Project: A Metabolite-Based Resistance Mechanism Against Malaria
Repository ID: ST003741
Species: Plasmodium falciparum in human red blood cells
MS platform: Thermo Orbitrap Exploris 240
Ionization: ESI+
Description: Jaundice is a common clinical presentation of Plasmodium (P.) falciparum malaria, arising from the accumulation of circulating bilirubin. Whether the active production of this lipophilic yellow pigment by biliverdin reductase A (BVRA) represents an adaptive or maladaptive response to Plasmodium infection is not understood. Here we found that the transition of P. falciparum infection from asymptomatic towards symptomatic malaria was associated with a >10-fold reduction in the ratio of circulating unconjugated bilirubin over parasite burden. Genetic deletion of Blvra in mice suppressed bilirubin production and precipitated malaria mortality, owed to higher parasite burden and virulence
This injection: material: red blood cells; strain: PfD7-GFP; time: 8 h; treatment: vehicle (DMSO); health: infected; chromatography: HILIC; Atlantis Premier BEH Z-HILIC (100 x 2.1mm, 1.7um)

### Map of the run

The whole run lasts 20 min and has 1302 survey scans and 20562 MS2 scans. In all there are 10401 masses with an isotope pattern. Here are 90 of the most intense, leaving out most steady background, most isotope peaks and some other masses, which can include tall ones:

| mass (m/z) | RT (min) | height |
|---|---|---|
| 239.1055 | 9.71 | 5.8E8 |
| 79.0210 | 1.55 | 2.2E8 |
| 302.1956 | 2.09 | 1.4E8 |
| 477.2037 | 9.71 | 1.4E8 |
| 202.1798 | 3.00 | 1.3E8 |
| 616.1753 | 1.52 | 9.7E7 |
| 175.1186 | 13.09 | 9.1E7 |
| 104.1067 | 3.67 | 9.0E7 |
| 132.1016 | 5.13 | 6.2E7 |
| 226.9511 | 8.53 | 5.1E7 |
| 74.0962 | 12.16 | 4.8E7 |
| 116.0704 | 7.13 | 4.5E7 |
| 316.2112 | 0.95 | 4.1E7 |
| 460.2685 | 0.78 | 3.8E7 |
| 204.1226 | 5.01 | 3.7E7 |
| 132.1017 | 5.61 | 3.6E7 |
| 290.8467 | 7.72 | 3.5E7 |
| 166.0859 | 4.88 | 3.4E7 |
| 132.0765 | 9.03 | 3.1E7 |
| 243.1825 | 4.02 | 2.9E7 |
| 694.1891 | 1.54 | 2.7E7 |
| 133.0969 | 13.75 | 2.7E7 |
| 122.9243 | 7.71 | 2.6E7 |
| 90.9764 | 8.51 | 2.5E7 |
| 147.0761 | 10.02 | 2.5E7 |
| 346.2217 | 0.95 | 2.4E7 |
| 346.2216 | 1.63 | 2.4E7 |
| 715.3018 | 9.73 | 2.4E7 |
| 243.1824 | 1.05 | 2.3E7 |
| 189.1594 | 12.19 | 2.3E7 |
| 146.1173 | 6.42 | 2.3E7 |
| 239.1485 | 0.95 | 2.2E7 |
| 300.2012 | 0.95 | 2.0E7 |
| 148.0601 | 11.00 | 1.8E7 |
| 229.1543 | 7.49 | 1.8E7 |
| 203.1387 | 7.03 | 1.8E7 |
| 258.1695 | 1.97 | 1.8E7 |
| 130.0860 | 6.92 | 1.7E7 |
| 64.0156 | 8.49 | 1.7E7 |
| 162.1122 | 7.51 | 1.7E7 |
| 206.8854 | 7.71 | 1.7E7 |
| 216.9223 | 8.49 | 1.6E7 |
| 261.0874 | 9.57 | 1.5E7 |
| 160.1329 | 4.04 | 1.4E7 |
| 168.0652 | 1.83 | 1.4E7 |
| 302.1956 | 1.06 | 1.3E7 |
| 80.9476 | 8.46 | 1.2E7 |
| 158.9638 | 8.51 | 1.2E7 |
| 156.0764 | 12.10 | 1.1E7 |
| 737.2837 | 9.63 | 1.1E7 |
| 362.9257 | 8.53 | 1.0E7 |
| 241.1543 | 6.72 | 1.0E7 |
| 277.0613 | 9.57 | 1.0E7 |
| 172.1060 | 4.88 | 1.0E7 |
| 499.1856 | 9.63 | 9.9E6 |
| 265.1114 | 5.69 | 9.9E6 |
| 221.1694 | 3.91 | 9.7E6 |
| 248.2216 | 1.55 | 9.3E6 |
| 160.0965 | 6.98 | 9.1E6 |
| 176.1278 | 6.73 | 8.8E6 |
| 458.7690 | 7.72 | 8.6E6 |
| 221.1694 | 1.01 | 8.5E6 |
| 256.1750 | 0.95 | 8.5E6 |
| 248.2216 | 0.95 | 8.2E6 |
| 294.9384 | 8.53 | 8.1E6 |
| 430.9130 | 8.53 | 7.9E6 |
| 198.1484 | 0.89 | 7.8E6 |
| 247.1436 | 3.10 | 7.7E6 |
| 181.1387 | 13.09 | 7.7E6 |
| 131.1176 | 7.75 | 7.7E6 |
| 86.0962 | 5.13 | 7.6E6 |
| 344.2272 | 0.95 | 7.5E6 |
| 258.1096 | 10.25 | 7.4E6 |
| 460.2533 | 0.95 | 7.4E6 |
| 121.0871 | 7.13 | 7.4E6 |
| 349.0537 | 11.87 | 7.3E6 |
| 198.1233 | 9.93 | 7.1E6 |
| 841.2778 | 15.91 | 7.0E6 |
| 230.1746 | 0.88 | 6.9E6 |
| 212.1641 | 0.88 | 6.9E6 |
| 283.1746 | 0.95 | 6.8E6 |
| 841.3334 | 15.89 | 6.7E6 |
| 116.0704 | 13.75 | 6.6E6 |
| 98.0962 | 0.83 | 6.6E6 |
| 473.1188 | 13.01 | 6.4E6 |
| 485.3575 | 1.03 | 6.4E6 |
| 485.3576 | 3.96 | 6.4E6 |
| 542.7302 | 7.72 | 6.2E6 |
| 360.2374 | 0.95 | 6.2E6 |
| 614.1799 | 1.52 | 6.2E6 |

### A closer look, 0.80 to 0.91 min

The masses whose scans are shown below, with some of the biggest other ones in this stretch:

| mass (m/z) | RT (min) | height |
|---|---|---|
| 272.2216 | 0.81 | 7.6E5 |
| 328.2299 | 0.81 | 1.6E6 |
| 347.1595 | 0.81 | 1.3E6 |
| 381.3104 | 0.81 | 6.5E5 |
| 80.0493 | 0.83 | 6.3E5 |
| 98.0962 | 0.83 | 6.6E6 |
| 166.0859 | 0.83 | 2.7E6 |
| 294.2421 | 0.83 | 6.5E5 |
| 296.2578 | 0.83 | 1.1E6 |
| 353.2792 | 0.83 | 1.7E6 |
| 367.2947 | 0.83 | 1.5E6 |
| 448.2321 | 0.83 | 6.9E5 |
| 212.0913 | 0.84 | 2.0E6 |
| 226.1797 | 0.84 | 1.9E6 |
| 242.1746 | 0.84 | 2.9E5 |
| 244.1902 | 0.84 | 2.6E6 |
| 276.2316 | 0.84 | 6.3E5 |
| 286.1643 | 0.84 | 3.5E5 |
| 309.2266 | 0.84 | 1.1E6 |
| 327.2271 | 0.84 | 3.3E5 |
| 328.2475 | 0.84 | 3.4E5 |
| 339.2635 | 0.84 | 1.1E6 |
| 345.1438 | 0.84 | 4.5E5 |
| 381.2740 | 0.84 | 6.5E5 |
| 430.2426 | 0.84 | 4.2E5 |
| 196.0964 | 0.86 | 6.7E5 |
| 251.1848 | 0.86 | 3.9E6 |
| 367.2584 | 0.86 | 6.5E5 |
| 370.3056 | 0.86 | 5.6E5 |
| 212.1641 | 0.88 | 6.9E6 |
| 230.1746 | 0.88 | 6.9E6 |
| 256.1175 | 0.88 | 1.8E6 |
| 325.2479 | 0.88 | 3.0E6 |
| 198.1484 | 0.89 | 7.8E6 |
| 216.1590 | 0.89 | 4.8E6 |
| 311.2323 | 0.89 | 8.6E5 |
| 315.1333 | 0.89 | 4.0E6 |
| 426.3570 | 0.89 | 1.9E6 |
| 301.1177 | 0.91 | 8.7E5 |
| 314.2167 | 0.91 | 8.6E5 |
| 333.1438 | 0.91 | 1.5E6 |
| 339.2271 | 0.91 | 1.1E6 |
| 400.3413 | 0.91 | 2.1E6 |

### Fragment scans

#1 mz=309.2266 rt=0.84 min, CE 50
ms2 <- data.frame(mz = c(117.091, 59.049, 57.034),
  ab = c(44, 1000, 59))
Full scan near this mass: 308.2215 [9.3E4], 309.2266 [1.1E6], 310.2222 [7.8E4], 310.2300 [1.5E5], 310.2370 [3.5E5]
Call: C15H33O6+; most likely C15H32O6 as [M+H]+. No structure assigned. Confidence 1.00. Class: Organooxygen compounds.
Chance of each structure for C15H32O6 [M+H]+:
- 0.28 PPG (5), CC(O)COC(C)COC(C)COC(C)COC(C)CO
- 0.08 CC(O)COCC(C)OC(C)COCC(C)OC(C)CO
- 0.04 CC(O)COC(C)COCC(C)OCC(C)OCC(C)O
- 0.03 OCCCOCCCOCCCOCCCOCCCO
- 0.57 none of these
Peak formulas, by exact mass:
- m/z 117.091 C6H13O2+
- m/z 59.049 C3H7O+
- m/z 57.034 C3H5O+

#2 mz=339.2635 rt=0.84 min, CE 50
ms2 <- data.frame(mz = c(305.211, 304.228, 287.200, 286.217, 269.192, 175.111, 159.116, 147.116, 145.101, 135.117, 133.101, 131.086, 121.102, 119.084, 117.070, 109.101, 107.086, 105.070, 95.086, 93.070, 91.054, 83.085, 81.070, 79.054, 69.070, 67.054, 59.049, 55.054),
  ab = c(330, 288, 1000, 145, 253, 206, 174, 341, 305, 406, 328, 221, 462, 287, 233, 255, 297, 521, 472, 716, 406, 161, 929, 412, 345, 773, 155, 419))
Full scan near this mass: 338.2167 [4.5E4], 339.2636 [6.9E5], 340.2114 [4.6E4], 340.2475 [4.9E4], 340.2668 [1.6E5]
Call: Candidate ion formulas, none certain: C19H35N2O3+, score 0.58. Top candidate: [M+H]+ of C19H34N2O3. If C19H35N2O3+: fragments: 286.217 C19H28NO+, 175.111 C12H15O+, 159.116 C12H15+, 147.116 C11H15+, 145.101 C11H13+, 135.117 C10H15+, 133.101 C10H13+, 131.086 C10H11+, 121.102 C9H13+, 119.084 C9H11+, 117.070 C9H9+, 109.101 C8H13+, 107.086 C8H11+, 105.070 C8H9+, 95.086 C7H11+, 93.070 C7H9+, 91.054 C7H7+, 83.085 C6H11+, 81.070 C6H9+, 79.054 C6H7+, 69.070 C5H9+, 67.054 C5H7+, 59.049 C3H7O+, 55.054 C4H7+.

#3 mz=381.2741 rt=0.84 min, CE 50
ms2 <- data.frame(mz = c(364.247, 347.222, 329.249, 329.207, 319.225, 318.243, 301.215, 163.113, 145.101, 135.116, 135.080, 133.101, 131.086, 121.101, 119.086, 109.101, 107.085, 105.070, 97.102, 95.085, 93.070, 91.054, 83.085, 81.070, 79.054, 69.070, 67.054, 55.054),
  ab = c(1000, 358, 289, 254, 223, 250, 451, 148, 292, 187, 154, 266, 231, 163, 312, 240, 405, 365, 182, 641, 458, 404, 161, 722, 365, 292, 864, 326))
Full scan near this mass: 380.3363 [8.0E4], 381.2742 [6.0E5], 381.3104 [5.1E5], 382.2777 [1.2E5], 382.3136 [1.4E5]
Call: Ion formula C21H37N2O4+; adduct and structure open. Confidence 0.98.
Peak formulas, by exact mass:
- m/z 318.243 C20H32NO2+ loss of CH5NO2
- m/z 301.215 C20H29O2+
- m/z 163.113 C11H15O+
- m/z 145.101 C11H13+
- m/z 135.116 C10H15+
- m/z 135.080 C9H11O+
- m/z 133.101 C10H13+
- m/z 131.086 C10H11+
- m/z 121.101 C9H13+
- m/z 119.086 C9H11+
- m/z 109.101 C8H13+
- m/z 107.085 C8H11+
- m/z 105.070 C8H9+
- m/z 97.102 C7H13+
- m/z 95.085 C7H11+
- m/z 93.070 C7H9+
- m/z 91.054 C7H7+
- m/z 83.085 C6H11+
- m/z 81.070 C6H9+
- m/z 79.054 C6H7+
- m/z 69.070 C5H9+
- m/z 67.054 C5H7+
- m/z 55.054 C4H7+

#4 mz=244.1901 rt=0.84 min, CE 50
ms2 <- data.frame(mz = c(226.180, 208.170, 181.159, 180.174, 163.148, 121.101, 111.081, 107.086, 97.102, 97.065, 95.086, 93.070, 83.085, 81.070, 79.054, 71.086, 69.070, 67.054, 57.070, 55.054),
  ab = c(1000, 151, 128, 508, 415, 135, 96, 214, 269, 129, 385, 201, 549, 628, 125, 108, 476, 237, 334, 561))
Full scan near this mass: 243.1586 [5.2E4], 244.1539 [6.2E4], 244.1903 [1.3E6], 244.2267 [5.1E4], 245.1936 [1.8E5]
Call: C13H26NO3+; most likely C13H25NO3 as [M+H]+. No structure assigned. Confidence 0.96.
Peak formulas, by exact mass:
- m/z 226.180 C13H24NO2+ loss of H2O
- m/z 208.170 C13H22NO+ loss of 2 H2O
- m/z 181.159 C12H21O+ loss of CH5NO2
- m/z 180.174 C12H22N+ loss of CH2O2 + H2O
- m/z 163.148 C12H19+
- m/z 121.101 C9H13+
- m/z 111.081 C7H11O+
- m/z 107.086 C8H11+
- m/z 97.102 C7H13+
- m/z 97.065 C6H9O+
- m/z 95.086 C7H11+
- m/z 93.070 C7H9+
- m/z 83.085 C6H11+
- m/z 81.070 C6H9+
- m/z 79.054 C6H7+
- m/z 71.086 C5H11+
- m/z 69.070 C5H9+
- m/z 67.054 C5H7+
- m/z 57.070 C4H9+
- m/z 55.054 C4H7+

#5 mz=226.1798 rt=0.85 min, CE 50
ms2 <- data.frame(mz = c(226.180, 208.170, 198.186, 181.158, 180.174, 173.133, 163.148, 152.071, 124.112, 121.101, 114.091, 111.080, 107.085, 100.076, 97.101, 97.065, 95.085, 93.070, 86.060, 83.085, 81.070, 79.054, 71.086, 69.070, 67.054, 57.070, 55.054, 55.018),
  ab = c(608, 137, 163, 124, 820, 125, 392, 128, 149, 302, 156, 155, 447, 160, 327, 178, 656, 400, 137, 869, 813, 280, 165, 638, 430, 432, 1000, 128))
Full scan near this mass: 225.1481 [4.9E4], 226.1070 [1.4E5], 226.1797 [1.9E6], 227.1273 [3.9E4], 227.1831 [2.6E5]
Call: Appears at about the same time as scan 4, and the two masses fit one molecule, C13H25NO3, as [M+H]+ there and [M+H-H2O]+ here. So this ion is probably C13H24NO2+.
Peak formulas, by exact mass:
- m/z 226.180 C13H24NO2+ precursor
- m/z 181.158 C12H21O+ loss of CH3NO
- m/z 180.174 C12H22N+ loss of CH2O2
- m/z 163.148 C12H19+ loss of CH5NO2
- m/z 124.112 C8H14N+
- m/z 121.101 C9H13+
- m/z 114.091 C6H12NO+
- m/z 111.080 C7H11O+
- m/z 107.085 C8H11+
- m/z 100.076 C5H10NO+
- m/z 97.101 C7H13+
- m/z 97.065 C6H9O+
- m/z 95.085 C7H11+
- m/z 93.070 C7H9+
- m/z 83.085 C6H11+
- m/z 81.070 C6H9+
- m/z 79.054 C6H7+
- m/z 71.086 C5H11+
- m/z 69.070 C5H9+
- m/z 67.054 C5H7+
- m/z 57.070 C4H9+
- m/z 55.054 C4H7+
- m/z 55.018 C3H3O+

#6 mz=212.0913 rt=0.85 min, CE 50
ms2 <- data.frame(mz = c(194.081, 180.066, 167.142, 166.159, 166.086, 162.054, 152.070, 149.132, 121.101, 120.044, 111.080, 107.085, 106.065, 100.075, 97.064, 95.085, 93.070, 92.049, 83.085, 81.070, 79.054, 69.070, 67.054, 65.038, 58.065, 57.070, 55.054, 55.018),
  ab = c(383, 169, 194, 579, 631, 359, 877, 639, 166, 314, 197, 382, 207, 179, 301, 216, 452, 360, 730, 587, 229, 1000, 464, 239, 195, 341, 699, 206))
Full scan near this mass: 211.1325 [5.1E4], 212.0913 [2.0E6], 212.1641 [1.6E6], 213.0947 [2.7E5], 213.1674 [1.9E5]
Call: Ion formula C10H14NO4+; adduct and structure open. Confidence 0.99.
Peak formulas, by exact mass:
- m/z 194.081 C10H12NO3+ loss of H2O
- m/z 180.066 C9H10NO3+ loss of CH4O
- m/z 166.086 C9H12NO2+ loss of CH2O2
- m/z 162.054 C9H8NO2+
- m/z 152.070 C8H10NO2+ loss of C2H4O2
- m/z 121.101 C9H13+ loss of CHNO4
- m/z 120.044 C7H6NO+ loss of C3H8O3
- m/z 111.080 C7H11O+
- m/z 107.085 C8H11+
- m/z 106.065 C7H8N+
- m/z 100.075 C5H10NO+
- m/z 97.064 C6H9O+
- m/z 95.085 C7H11+
- m/z 93.070 C7H9+
- m/z 92.049 C6H6N+
- m/z 83.085 C6H11+
- m/z 81.070 C6H9+
- m/z 79.054 C6H7+
- m/z 69.070 C5H9+
- m/z 67.054 C5H7+
- m/z 65.038 C5H5+
- m/z 58.065 C3H8N+
- m/z 57.070 C4H9+
- m/z 55.054 C4H7+
- m/z 55.018 C3H3O+

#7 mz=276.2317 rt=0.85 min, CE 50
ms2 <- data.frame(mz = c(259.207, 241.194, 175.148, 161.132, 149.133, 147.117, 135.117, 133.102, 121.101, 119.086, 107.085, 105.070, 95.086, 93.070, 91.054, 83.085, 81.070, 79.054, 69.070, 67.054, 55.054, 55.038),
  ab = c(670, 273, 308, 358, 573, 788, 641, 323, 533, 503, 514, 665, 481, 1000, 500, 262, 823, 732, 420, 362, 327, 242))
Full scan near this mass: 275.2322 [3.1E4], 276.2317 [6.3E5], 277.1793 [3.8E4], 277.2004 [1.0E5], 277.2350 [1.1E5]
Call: Ion formula C18H30NO+; adduct and structure open. Confidence 0.97.
Peak formulas, by exact mass:
- m/z 241.194 C18H25+ loss of H2O + NH3
- m/z 175.148 C13H19+
- m/z 161.132 C12H17+
- m/z 149.133 C11H17+
- m/z 147.117 C11H15+
- m/z 135.117 C10H15+
- m/z 133.102 C10H13+
- m/z 121.101 C9H13+
- m/z 119.086 C9H11+
- m/z 107.085 C8H11+
- m/z 105.070 C8H9+
- m/z 95.086 C7H11+
- m/z 93.070 C7H9+
- m/z 91.054 C7H7+
- m/z 83.085 C6H11+
- m/z 81.070 C6H9+
- m/z 79.054 C6H7+
- m/z 69.070 C5H9+
- m/z 67.054 C5H7+
- m/z 55.054 C4H7+

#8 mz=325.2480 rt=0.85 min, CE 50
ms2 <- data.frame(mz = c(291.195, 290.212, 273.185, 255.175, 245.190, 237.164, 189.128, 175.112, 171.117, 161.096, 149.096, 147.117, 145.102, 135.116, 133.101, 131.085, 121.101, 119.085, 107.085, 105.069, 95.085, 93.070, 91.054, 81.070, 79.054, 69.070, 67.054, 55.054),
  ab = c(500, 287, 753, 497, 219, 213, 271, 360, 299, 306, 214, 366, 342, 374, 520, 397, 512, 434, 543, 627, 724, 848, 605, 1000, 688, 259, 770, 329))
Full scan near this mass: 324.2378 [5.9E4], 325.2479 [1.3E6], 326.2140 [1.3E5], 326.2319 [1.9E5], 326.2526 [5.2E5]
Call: Tentative composition C18H33N2O3+. Confidence 0.59.
Peak formulas, by exact mass:
- m/z 290.212 C18H28NO2+ loss of H2O + NH3
- m/z 245.190 C17H25O+
- m/z 175.112 C12H15O+
- m/z 171.117 C13H15+
- m/z 161.096 C11H13O+
- m/z 149.096 C10H13O+
- m/z 147.117 C11H15+
- m/z 145.102 C11H13+
- m/z 135.116 C10H15+
- m/z 133.101 C10H13+
- m/z 131.085 C10H11+
- m/z 121.101 C9H13+
- m/z 119.085 C9H11+
- m/z 107.085 C8H11+
- m/z 105.069 C8H9+
- m/z 95.085 C7H11+
- m/z 93.070 C7H9+
- m/z 91.054 C7H7+
- m/z 81.070 C6H9+
- m/z 79.054 C6H7+
- m/z 69.070 C5H9+
- m/z 67.054 C5H7+
- m/z 55.054 C4H7+

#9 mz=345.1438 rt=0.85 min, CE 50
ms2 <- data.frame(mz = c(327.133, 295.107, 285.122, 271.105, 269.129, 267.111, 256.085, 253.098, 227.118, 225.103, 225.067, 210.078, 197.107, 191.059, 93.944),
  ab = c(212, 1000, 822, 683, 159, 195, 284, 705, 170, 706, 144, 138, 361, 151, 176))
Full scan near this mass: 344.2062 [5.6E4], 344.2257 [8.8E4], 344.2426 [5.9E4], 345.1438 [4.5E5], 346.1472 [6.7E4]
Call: C18H21N2O5+; most likely C18H20N2O5 as [M+H]+. No structure assigned. Confidence 0.97.
Peak formulas, by exact mass:
- m/z 327.133 C18H19N2O4+ loss of H2O
- m/z 295.107 C17H15N2O3+
- m/z 285.122 C16H17N2O3+ loss of C2H4O2
- m/z 267.111 C13H17NO5+•
- m/z 256.085 C14H12N2O3+•
- m/z 253.098 C15H13N2O2+ loss of C3H8O3
- m/z 227.118 C14H15N2O+
- m/z 225.103 C14H13N2O+
- m/z 210.078 C13H10N2O+•
- m/z 197.107 C13H13N2+

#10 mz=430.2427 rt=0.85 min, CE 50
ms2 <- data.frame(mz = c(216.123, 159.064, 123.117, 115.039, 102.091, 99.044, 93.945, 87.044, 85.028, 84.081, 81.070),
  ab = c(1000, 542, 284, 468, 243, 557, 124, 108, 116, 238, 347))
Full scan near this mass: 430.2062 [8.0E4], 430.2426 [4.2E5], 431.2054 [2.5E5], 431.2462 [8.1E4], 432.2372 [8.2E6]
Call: [M+H]+ of C21H35NO8, probably COC(=O)CCC(=O)OCCN1C(C)(C)CC(OC(=O)CCC(=O)OC)CC1(C)C. Confidence 0.75.
Chance of each structure for C21H35NO8 [M+H]+:
- 0.75 COC(=O)CCC(=O)OCCN1C(C)(C)CC(OC(=O)CCC(=O)OC)CC1(C)C
- 0.25 none of these
Peak formulas, by exact mass:
- m/z 216.123 C10H18NO4+
- m/z 159.064 C7H11O4+
- m/z 123.117 C9H15+
- m/z 115.039 C5H7O3+
- m/z 102.091 C5H12NO+
- m/z 99.044 C5H7O2+
- m/z 87.044 C4H7O2+
- m/z 85.028 C4H5O2+
- m/z 84.081 C5H10N+ tetrahydropyridinium (piperidine type)
- m/z 81.070 C6H9+

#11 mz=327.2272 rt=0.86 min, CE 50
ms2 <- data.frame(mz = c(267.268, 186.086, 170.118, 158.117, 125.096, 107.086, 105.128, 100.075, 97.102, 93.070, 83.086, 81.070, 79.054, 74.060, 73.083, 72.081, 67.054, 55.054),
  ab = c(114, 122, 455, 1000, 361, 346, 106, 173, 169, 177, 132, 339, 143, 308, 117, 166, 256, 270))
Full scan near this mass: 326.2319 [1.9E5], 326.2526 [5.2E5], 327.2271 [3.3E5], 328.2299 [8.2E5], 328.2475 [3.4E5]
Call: By mass alone: 170.118 C9H16NO2+, 158.117 C8H16NO2+, 125.096 C8H13O+, 107.086 C8H11+, 100.075 C5H10NO+, 97.102 C7H13+, 93.070 C7H9+, 81.070 C6H9+, 79.054 C6H7+, 74.060 C3H8NO+, 72.081 C4H10N+, 67.054 C5H7+, 55.054 C4H7+.

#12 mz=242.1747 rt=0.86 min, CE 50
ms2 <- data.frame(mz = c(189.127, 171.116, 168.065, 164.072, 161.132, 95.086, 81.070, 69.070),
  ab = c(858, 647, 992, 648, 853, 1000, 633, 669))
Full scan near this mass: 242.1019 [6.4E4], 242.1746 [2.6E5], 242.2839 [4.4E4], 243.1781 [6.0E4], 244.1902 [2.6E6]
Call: Tentative composition C13H24NO3+. Confidence 0.72.
Peak formulas, by exact mass:
- m/z 189.127 C13H17O+ loss of 2 H2O + NH3
- m/z 171.116 C13H15+
- m/z 161.132 C12H17+
- m/z 95.086 C7H11+
- m/z 81.070 C6H9+
- m/z 69.070 C5H9+

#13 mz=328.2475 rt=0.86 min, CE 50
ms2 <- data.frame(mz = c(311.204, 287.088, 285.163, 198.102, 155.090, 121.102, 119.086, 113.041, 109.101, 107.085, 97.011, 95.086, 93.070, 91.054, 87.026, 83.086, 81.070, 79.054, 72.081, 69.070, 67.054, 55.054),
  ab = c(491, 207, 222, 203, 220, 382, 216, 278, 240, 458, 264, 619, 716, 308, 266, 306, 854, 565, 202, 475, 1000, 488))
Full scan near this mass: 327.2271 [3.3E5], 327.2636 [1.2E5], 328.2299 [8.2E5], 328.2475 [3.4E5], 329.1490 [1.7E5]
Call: Ion formula C18H34NO4+; adduct and structure open. Confidence 0.97.
Peak formulas, by exact mass:
- m/z 121.102 C9H13+
- m/z 119.086 C9H11+
- m/z 109.101 C8H13+
- m/z 107.085 C8H11+
- m/z 95.086 C7H11+
- m/z 93.070 C7H9+
- m/z 91.054 C7H7+
- m/z 83.086 C6H11+
- m/z 81.070 C6H9+
- m/z 79.054 C6H7+
- m/z 69.070 C5H9+
- m/z 67.054 C5H7+
- m/z 55.054 C4H7+

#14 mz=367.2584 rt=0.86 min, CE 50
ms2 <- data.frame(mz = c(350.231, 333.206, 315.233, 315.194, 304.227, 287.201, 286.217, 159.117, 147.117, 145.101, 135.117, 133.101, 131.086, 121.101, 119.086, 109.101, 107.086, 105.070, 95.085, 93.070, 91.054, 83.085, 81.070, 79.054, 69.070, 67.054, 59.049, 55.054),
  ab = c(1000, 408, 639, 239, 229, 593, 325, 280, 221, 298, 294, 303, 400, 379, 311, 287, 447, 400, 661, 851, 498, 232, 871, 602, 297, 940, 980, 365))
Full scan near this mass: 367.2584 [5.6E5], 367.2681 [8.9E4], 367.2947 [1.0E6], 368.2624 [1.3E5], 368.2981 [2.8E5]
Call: Ion formula C20H35N2O4+; adduct and structure open. Confidence 0.93. The spectrum may be mixed.
Peak formulas, by exact mass:
- m/z 304.227 C19H30NO2+ loss of CH5NO2
- m/z 287.201 C19H27O2+
- m/z 286.217 C19H28NO+
- m/z 159.117 C12H15+
- m/z 147.117 C11H15+
- m/z 145.101 C11H13+
- m/z 135.117 C10H15+
- m/z 133.101 C10H13+
- m/z 131.086 C10H11+
- m/z 121.101 C9H13+
- m/z 119.086 C9H11+
- m/z 109.101 C8H13+
- m/z 107.086 C8H11+
- m/z 105.070 C8H9+
- m/z 95.085 C7H11+
- m/z 93.070 C7H9+
- m/z 91.054 C7H7+
- m/z 83.085 C6H11+
- m/z 81.070 C6H9+
- m/z 79.054 C6H7+
- m/z 69.070 C5H9+
- m/z 67.054 C5H7+
- m/z 59.049 C3H7O+
- m/z 55.054 C4H7+

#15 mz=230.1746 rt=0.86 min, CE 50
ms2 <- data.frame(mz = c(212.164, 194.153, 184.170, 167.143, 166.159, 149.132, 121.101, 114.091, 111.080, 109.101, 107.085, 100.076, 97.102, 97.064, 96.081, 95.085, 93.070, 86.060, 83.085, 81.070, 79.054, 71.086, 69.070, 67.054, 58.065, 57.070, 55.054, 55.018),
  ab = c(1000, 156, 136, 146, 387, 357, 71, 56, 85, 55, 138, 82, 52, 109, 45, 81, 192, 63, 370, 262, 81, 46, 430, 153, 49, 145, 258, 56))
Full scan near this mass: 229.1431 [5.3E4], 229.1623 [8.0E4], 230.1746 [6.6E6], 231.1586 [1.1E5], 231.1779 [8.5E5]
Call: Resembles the [M+H]+ spectrum of Dodecanedioic acid (O=C(O)CCCCCCCCCCC(=O)O, m/z 231.1591); the precursor differs by +HN -O. So [M+H]+ of C12H23NO3. Probably O replaced by NH (such as acid to amide); the site is not known. The scaffold is a hypothesis.
Peak formulas, by exact mass:
- m/z 212.164 C12H22NO2+ loss of H2O
- m/z 194.153 C12H20NO+ loss of 2 H2O
- m/z 184.170 C11H22NO+ loss of CH2O2
- m/z 167.143 C11H19O+ loss of CH5NO2
- m/z 166.159 C11H20N+ loss of CH2O2 + H2O
- m/z 149.132 C11H17+
- m/z 121.101 C9H13+
- m/z 114.091 C6H12NO+
- m/z 111.080 C7H11O+
- m/z 109.101 C8H13+
- m/z 107.085 C8H11+
- m/z 100.076 C5H10NO+
- m/z 97.102 C7H13+
- m/z 97.064 C6H9O+
- m/z 96.081 C6H10N+
- m/z 95.085 C7H11+
- m/z 93.070 C7H9+
- m/z 83.085 C6H11+
- m/z 81.070 C6H9+
- m/z 79.054 C6H7+
- m/z 71.086 C5H11+
- m/z 69.070 C5H9+
- m/z 67.054 C5H7+
- m/z 57.070 C4H9+
- m/z 55.054 C4H7+

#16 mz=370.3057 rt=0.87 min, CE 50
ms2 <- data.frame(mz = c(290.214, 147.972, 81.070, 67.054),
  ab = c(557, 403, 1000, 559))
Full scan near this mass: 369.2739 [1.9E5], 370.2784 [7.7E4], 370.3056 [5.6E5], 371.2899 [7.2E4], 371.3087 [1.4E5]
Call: Tentative composition C20H40N3O3+. Another ion of the same compound would help confirm this. Confidence 0.75.
Peak formulas, by exact mass:
- m/z 81.070 C6H9+
- m/z 67.054 C5H7+

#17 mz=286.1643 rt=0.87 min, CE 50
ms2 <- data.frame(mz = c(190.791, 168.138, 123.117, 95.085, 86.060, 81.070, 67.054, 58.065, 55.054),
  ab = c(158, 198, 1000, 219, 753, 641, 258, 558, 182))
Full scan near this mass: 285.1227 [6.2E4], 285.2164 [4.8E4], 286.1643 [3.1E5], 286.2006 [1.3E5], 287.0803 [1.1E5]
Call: Ion formula C14H24NO5+; adduct and structure open. Confidence 0.96.
Peak formulas, by exact mass:
- m/z 168.138 C10H18NO+
- m/z 123.117 C9H15+
- m/z 95.085 C7H11+
- m/z 86.060 C4H8NO+
- m/z 81.070 C6H9+
- m/z 67.054 C5H7+
- m/z 58.065 C3H8N+
- m/z 55.054 C4H7+

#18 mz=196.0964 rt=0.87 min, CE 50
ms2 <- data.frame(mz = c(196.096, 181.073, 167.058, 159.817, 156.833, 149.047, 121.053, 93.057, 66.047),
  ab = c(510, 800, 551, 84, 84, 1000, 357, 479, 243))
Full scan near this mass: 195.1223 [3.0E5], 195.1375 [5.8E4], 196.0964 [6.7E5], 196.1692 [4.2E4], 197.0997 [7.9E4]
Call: C10H14NO3+; most likely C10H13NO3 as [M+H]+. No structure assigned. Confidence 0.78. Class: Benzene and substituted derivatives.
Chance of each structure for C10H13NO3 [M+H]+:
- 0.22 Damascenine, CNc1c(OC)cccc1C(=O)OC
- 0.78 none of these
Peak formulas, by exact mass:
- m/z 196.096 C10H14NO3+ precursor
- m/z 181.073 C9H11NO3+•
- m/z 167.058 C8H9NO3+•
- m/z 149.047 C8H7NO2+•
- m/z 121.053 C7H7NO+•
- m/z 93.057 C6H7N+•

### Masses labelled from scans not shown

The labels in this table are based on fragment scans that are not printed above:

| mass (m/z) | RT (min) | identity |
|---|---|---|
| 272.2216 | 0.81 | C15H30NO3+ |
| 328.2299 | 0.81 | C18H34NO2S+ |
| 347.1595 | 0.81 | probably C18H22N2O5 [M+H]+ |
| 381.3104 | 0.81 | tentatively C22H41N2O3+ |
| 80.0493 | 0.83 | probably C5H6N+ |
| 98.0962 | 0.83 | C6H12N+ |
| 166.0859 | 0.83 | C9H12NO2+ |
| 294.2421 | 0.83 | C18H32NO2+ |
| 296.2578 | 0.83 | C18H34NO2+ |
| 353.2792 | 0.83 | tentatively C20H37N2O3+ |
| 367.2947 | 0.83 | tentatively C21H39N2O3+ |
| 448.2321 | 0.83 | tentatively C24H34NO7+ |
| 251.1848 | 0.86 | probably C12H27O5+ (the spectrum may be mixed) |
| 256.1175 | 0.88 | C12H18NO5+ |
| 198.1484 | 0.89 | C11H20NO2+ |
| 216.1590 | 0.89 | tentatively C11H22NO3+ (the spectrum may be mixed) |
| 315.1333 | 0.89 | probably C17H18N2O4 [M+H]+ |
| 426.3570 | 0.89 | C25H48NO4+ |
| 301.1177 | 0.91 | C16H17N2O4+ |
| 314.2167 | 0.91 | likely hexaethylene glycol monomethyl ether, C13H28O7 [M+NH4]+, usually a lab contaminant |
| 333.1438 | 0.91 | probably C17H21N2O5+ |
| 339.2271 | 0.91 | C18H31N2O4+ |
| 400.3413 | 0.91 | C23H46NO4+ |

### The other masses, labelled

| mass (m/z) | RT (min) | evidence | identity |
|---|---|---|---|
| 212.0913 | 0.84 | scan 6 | C10H14NO4+ |
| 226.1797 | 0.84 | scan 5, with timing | probably [M+H-H2O]+ of the molecule that gives 244.1902 (C13H25NO3) |
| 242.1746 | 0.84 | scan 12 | tentatively C13H24NO3+ |
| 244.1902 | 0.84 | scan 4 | probably C13H25NO3 [M+H]+ |
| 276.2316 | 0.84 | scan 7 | C18H30NO+ |
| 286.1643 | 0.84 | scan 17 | C14H24NO5+ |
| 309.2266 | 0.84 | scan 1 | probably C15H32O6 [M+H]+ |
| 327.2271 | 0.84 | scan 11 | no label |
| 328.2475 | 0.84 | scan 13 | C18H34NO4+ |
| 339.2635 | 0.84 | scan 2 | no label |
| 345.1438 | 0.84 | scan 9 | probably C18H20N2O5 [M+H]+ |
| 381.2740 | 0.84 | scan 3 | C21H37N2O4+ |
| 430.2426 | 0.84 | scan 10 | likely COC(=O)CCC(=O)OCCN1C(C)(C)CC(OC(=O)CCC(=O)OC)CC1(C)C, C21H35NO8 [M+H]+, usually a lab contaminant |
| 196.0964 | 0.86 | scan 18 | probably C10H13NO3 [M+H]+ |
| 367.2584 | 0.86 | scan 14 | C20H35N2O4+ (the spectrum may be mixed) |
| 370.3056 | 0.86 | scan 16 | tentatively C20H40N3O3+ |
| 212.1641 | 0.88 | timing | probably [M+H-H2O]+ of the molecule that gives 230.1746 (C12H23NO3) |
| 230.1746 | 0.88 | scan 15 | probably C12H23NO3 [M+H]+ |
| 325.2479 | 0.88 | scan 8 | tentatively C18H33N2O3+ |
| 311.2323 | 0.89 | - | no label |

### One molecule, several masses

- At 0.84 min, 2 masses probably come from one molecule, C13H25NO3: 244.1902 [M+H]+ and 226.1797 [M+H-H2O]+.
- At 0.88 min, 2 masses probably come from one molecule, C12H23NO3: 230.1746 [M+H]+ and 212.1641 [M+H-H2O]+.